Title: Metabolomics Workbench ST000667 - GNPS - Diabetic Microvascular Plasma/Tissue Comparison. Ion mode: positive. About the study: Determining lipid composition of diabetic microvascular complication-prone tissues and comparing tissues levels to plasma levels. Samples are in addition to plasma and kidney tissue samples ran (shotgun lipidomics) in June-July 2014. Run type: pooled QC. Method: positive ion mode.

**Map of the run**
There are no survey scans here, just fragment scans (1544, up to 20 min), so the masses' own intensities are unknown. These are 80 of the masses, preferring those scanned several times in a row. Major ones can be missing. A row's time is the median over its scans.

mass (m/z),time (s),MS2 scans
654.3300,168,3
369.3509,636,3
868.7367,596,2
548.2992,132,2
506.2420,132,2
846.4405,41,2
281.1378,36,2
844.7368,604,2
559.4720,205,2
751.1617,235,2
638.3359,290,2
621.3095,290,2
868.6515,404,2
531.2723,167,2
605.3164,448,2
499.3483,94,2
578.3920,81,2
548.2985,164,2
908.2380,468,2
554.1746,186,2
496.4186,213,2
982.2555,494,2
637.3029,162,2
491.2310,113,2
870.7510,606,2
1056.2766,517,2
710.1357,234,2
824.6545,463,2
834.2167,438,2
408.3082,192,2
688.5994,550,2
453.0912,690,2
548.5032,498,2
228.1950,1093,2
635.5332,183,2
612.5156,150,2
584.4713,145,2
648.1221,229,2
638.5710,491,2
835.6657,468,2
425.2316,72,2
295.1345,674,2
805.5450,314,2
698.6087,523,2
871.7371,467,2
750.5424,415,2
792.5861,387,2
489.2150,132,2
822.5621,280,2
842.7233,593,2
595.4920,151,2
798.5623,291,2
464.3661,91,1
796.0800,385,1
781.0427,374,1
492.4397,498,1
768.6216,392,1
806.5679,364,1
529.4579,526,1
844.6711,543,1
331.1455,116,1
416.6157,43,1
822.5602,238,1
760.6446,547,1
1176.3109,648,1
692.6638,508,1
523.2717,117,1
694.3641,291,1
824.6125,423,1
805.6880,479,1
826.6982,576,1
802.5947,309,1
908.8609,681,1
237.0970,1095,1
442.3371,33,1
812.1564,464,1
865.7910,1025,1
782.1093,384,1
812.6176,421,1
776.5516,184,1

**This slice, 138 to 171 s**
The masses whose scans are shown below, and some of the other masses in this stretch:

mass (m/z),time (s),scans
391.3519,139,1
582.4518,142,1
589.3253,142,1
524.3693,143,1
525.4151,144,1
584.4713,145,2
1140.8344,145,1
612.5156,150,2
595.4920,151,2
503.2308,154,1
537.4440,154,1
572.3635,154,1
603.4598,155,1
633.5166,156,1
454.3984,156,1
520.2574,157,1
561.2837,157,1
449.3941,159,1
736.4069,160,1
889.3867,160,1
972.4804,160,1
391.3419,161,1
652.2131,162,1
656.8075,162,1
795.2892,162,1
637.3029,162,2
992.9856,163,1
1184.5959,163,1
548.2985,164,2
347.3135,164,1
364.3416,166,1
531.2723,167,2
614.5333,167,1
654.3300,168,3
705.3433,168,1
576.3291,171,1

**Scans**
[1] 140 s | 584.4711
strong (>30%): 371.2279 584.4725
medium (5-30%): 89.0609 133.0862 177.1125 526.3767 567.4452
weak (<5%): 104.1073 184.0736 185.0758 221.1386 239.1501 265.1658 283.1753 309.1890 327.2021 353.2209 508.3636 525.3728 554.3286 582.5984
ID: Tentatively CCCCCCCCCCCCCCOCCOCCOCCOCCOCCOCCOCCOCCO or a related isomer (C30H62O9, [M+NH4]+). Class: Organooxygen compounds.
Ranked candidates for C30H62O9 [M+NH4]+: CCCCCCCCCCCCCCOCCOCCOCCOCCOCCOCCOCCOCCO (0.39); CCCCCCCCCCCCC(C)OCCOCCOCCOCCOCCOCCOCCOCCO (in silico) (0.05); not listed (0.56)
Peaks: 89.0609 C4H9O2+; 133.0862 C6H13O3+; 177.1125 C8H17O4+; 221.1386 C10H21O5+; 327.2021 C14H31O8+; 371.2279 C16H35O9+; 567.4452 C30H63O9+ (loss of NH3); 584.4725 C30H66NO9+ precursor

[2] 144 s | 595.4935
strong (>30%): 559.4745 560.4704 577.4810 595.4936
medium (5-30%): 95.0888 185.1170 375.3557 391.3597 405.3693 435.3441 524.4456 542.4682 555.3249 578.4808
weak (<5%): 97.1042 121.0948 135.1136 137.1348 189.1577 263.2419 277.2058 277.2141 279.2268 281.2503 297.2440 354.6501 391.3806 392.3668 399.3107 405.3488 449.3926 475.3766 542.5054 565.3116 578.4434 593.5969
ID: C36H67O6+; most likely C36H66O6 as [M+H]+. No structure assigned. This scan alone may not settle the call.
Ranked candidates for C36H66O6 [M+H]+: CCCCCCC(O)CC=CCCCCCCC(C(=O)O)C(=CCC(O)CCCCCC)CCCCCCCC(=O)O (0.04); CCCCCCC(O)CC=CCCCCCCC(C(=O)O)C(=CCCCCCCCCO)CCCCCCCC(=O)O (0.03); not listed (0.93)
Peaks: 185.1170 C10H17O3+; 391.3597 C26H47O2+; 399.3107 C23H43O5+; 559.4745 C36H63O4+ (loss of 2 H2O); 577.4810 C36H65O5+ (loss of H2O); 595.4936 C36H67O6+ precursor

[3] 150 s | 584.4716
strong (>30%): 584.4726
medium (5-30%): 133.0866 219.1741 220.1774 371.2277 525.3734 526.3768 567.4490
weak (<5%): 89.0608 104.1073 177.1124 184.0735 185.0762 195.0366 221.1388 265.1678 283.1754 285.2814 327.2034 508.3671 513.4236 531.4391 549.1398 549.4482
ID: Ion formula C30H66NO9+; adduct and structure open. Class: Organooxygen compounds.
Peaks: 89.0608 C4H9O2+; 133.0866 C6H13O3+; 177.1124 C8H17O4+; 219.1741 C15H23O+; 371.2277 C16H35O9+; 567.4490 C30H63O9+ (loss of NH3); 584.4726 C30H66NO9+ precursor

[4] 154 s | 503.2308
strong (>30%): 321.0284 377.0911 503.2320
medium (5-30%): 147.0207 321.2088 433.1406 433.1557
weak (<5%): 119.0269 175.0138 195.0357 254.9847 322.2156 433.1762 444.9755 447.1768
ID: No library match. Ranked ion formulas (unconfirmed): C29H37NaO4P+, score 0.10.

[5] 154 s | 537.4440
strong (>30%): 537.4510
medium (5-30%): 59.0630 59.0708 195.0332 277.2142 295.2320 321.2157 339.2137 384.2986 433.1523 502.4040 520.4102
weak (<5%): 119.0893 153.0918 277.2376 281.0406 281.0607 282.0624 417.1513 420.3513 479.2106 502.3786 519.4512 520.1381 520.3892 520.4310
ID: Tentative composition C28H61N2O7+. Another ion of the same compound would help confirm this.

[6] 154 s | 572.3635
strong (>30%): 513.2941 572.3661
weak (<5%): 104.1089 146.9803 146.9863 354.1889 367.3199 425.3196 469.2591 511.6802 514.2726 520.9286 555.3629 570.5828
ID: C28H56NNaO7P+; most likely C28H56NO7P as [M+Na]+. No structure assigned. Class: Glycerophospholipids.
Peaks: 513.2941 C25H47NaO7P+ (loss of C3H9N); 572.3661 C28H56NNaO7P+ precursor

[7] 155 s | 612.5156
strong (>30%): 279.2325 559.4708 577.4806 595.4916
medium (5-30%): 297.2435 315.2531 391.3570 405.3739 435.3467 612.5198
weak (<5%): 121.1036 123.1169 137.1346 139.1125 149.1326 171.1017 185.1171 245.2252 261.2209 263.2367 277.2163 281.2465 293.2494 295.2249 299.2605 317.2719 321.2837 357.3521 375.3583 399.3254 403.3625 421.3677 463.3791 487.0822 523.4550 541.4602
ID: Comes out with scan 2, and together they fit one molecule, C36H66O6, as [M+H]+ there and [M+NH4]+ here. That would make the ion C36H70NO6+.
Peaks: 279.2325 C18H31O2+; 281.2465 C18H33O2+; 297.2435 C18H33O3+; 315.2531 C18H35O4+; 391.3570 C26H47O2+; 405.3739 C27H49O2+; 559.4708 C36H63O4+ (loss of 2 H2O + NH3); 577.4806 C36H65O5+ (loss of H2O + NH3); 595.4916 C36H67O6+ (loss of NH3); 612.5198 C36H70NO6+ precursor

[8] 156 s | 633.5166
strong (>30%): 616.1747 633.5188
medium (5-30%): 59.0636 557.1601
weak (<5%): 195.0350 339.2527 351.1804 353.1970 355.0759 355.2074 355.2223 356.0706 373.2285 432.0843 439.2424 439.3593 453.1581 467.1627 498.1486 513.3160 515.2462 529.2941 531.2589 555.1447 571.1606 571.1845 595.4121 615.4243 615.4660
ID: Tentative composition C38H69N2O5+. Another ion of the same compound would help confirm this.

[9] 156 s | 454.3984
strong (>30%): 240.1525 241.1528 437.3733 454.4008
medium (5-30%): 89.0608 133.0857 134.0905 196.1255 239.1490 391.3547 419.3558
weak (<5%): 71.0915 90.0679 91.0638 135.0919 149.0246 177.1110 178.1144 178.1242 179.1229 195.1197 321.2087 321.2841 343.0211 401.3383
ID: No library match. Formula: undetermined. Losses from the precursor: NH3 to 437.3733. Small ions: 135.0919 C8H11N2+, 89.0608 C4H9O2+. Possible markers: 89.0608 (polyethylene glycol unit).

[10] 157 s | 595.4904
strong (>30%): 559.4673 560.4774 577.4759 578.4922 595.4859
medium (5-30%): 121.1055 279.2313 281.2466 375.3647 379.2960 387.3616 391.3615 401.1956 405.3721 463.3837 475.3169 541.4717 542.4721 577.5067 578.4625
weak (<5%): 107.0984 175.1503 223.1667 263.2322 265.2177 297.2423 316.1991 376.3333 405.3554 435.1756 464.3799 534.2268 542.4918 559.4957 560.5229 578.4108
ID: C36H67O6+; most likely C36H66O6 as [M+H]+. No structure assigned. This scan alone may not settle the call.
Ranked candidates for C36H66O6 [M+H]+: CCCCCCC(O)CC=CCCCCCCC(C(=O)O)C(=CCC(O)CCCCCC)CCCCCCCC(=O)O (0.04); CCCCCCC(O)CC=CCCCCCCC(C(=O)O)C(=CCCCCCCCCO)CCCCCCCC(=O)O (0.03); not listed (0.93)
Peaks: 279.2313 C18H31O2+; 281.2466 C18H33O2+; 297.2423 C18H33O3+; 375.3647 C26H47O+; 387.3616 C27H47O+; 405.3721 C27H49O2+; 560.4774 C36H64O4+•; 578.4922 C36H66O5+•

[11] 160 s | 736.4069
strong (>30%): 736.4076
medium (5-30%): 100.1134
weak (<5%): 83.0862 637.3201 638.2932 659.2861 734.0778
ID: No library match. Formula: undetermined. Small ions: 100.1134 C6H14N+, 83.0862 C6H11+.

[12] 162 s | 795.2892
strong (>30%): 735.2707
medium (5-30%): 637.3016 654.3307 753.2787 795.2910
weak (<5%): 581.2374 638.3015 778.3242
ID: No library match. Formula: undetermined. Losses from the precursor: C2H2O to 753.2787, C2H4O2 to 735.2707.

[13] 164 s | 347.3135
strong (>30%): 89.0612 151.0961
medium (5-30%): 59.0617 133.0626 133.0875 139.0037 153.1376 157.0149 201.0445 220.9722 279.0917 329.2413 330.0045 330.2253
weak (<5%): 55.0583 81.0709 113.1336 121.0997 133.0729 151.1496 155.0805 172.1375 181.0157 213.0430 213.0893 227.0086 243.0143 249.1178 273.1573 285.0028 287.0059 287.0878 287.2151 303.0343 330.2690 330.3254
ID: C20H43O4+; most likely C20H42O4 as [M+H]+. No structure assigned. Class: Organooxygen compounds.
Ranked candidates for C20H42O4 [M+H]+: 2-[2-(2-tetradecoxyethoxy)ethoxy]ethanol, CCCCCCCCCCCCCCOCCOCCOCCO (0.44); 2-[2-(2-tetradecan-2-yloxyethoxy)ethoxy]ethanol, CCCCCCCCCCCCC(C)OCCOCCOCCO (0.03); not listed (0.53)
Peaks: 151.0961 C6H15O4+

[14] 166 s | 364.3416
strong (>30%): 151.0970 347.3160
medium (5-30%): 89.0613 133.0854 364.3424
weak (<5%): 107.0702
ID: Appears at about the same time as scan 13, and the two masses fit one molecule, C20H42O4, as [M+H]+ there and [M+NH4]+ here. [M+NH4]+ of C20H42O4; probably 2-[2-(2-tetradecoxyethoxy)ethoxy]ethanol, CCCCCCCCCCCCCCOCCOCCOCCO or a near isomer. Class: Organooxygen compounds.
Peaks: 151.0970 C6H15O4+; 347.3160 C20H43O4+ (loss of NH3); 364.3424 C20H46NO4+ precursor

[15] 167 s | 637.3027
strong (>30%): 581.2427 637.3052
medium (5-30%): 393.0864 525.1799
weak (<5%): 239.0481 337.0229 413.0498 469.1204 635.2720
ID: Tentative composition C33H51O8P2+. Another ion of the same compound would help confirm this.
Peaks: 393.0864 C15H23O8P2+; 469.1204 C21H27O8P2+; 525.1799 C25H35O8P2+; 581.2427 C29H43O8P2+ (loss of C4H8); 637.3052 C33H51O8P2+ precursor

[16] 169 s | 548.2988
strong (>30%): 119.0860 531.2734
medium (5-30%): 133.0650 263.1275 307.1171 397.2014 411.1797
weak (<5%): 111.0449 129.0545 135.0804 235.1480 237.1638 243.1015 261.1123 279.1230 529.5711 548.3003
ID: C33H42NO6+; most likely C33H38O6 as [M+NH4]+. No structure assigned.
Peaks: 119.0860 C9H11+; 133.0650 C9H9O+; 263.1275 C15H19O4+; 307.1171 C16H19O6+; 397.2014 C24H29O5+; 411.1797 C24H27O6+; 531.2734 C33H39O6+ (loss of NH3); 548.3003 C33H42NO6+ precursor

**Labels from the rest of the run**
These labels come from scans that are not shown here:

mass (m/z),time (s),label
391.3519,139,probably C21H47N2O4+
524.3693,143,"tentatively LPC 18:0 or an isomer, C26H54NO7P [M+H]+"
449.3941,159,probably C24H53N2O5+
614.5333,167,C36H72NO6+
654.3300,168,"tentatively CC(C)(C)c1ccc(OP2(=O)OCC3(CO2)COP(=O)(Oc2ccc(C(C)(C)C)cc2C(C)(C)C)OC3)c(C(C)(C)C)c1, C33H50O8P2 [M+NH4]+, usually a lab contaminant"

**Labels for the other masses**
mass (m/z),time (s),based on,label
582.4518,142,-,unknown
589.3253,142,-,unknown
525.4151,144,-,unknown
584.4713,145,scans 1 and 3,"tentatively CCCCCCCCCCCCCCOCCOCCOCCOCCOCCOCCOCCOCCO or an isomer, C30H62O9 [M+NH4]+, usually a lab contaminant"
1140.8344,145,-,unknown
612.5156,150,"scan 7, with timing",probably [M+NH4]+ of the molecule that gives 595.4920 (C36H66O6)
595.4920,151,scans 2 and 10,probably C36H66O6 [M+H]+
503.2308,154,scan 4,unknown
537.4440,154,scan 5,tentatively C28H61N2O7+
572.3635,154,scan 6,probably C28H56NO7P [M+Na]+
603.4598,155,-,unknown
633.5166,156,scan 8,tentatively C38H69N2O5+
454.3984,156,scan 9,unknown
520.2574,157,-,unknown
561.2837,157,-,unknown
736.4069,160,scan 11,unknown
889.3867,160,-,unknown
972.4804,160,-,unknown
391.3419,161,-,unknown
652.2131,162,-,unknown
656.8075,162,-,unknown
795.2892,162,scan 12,unknown
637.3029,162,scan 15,tentatively C33H51O8P2+
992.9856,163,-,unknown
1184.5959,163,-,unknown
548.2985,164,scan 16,probably C33H38O6 [M+NH4]+
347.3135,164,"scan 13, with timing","probably [M+H]+ of the molecule that gives 364.3416 (likely 2-[2-(2-tetradecoxyethoxy)ethoxy]ethanol or an isomer), usually a lab contaminant"
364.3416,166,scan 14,"likely 2-[2-(2-tetradecoxyethoxy)ethoxy]ethanol or an isomer, C20H42O4 [M+NH4]+, usually a lab contaminant"
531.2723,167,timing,probably [M+H]+ of the molecule that gives 548.2985 (C33H38O6)
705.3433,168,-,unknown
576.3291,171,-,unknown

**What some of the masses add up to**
- At 151 s, 2 masses probably come from one molecule, C36H66O6: 595.4920 [M+H]+ and 612.5156 [M+NH4]+.
- At 164 s, 2 masses probably come from one molecule, C33H38O6: 548.2985 [M+NH4]+ and 531.2723 [M+H]+.
- At 166 s, 2 masses probably come from one molecule, likely 2-[2-(2-tetradecoxyethoxy)ethoxy]ethanol or an isomer (C20H42O4), usually a lab contaminant: 364.3416 [M+NH4]+ and 347.3135 [M+H]+.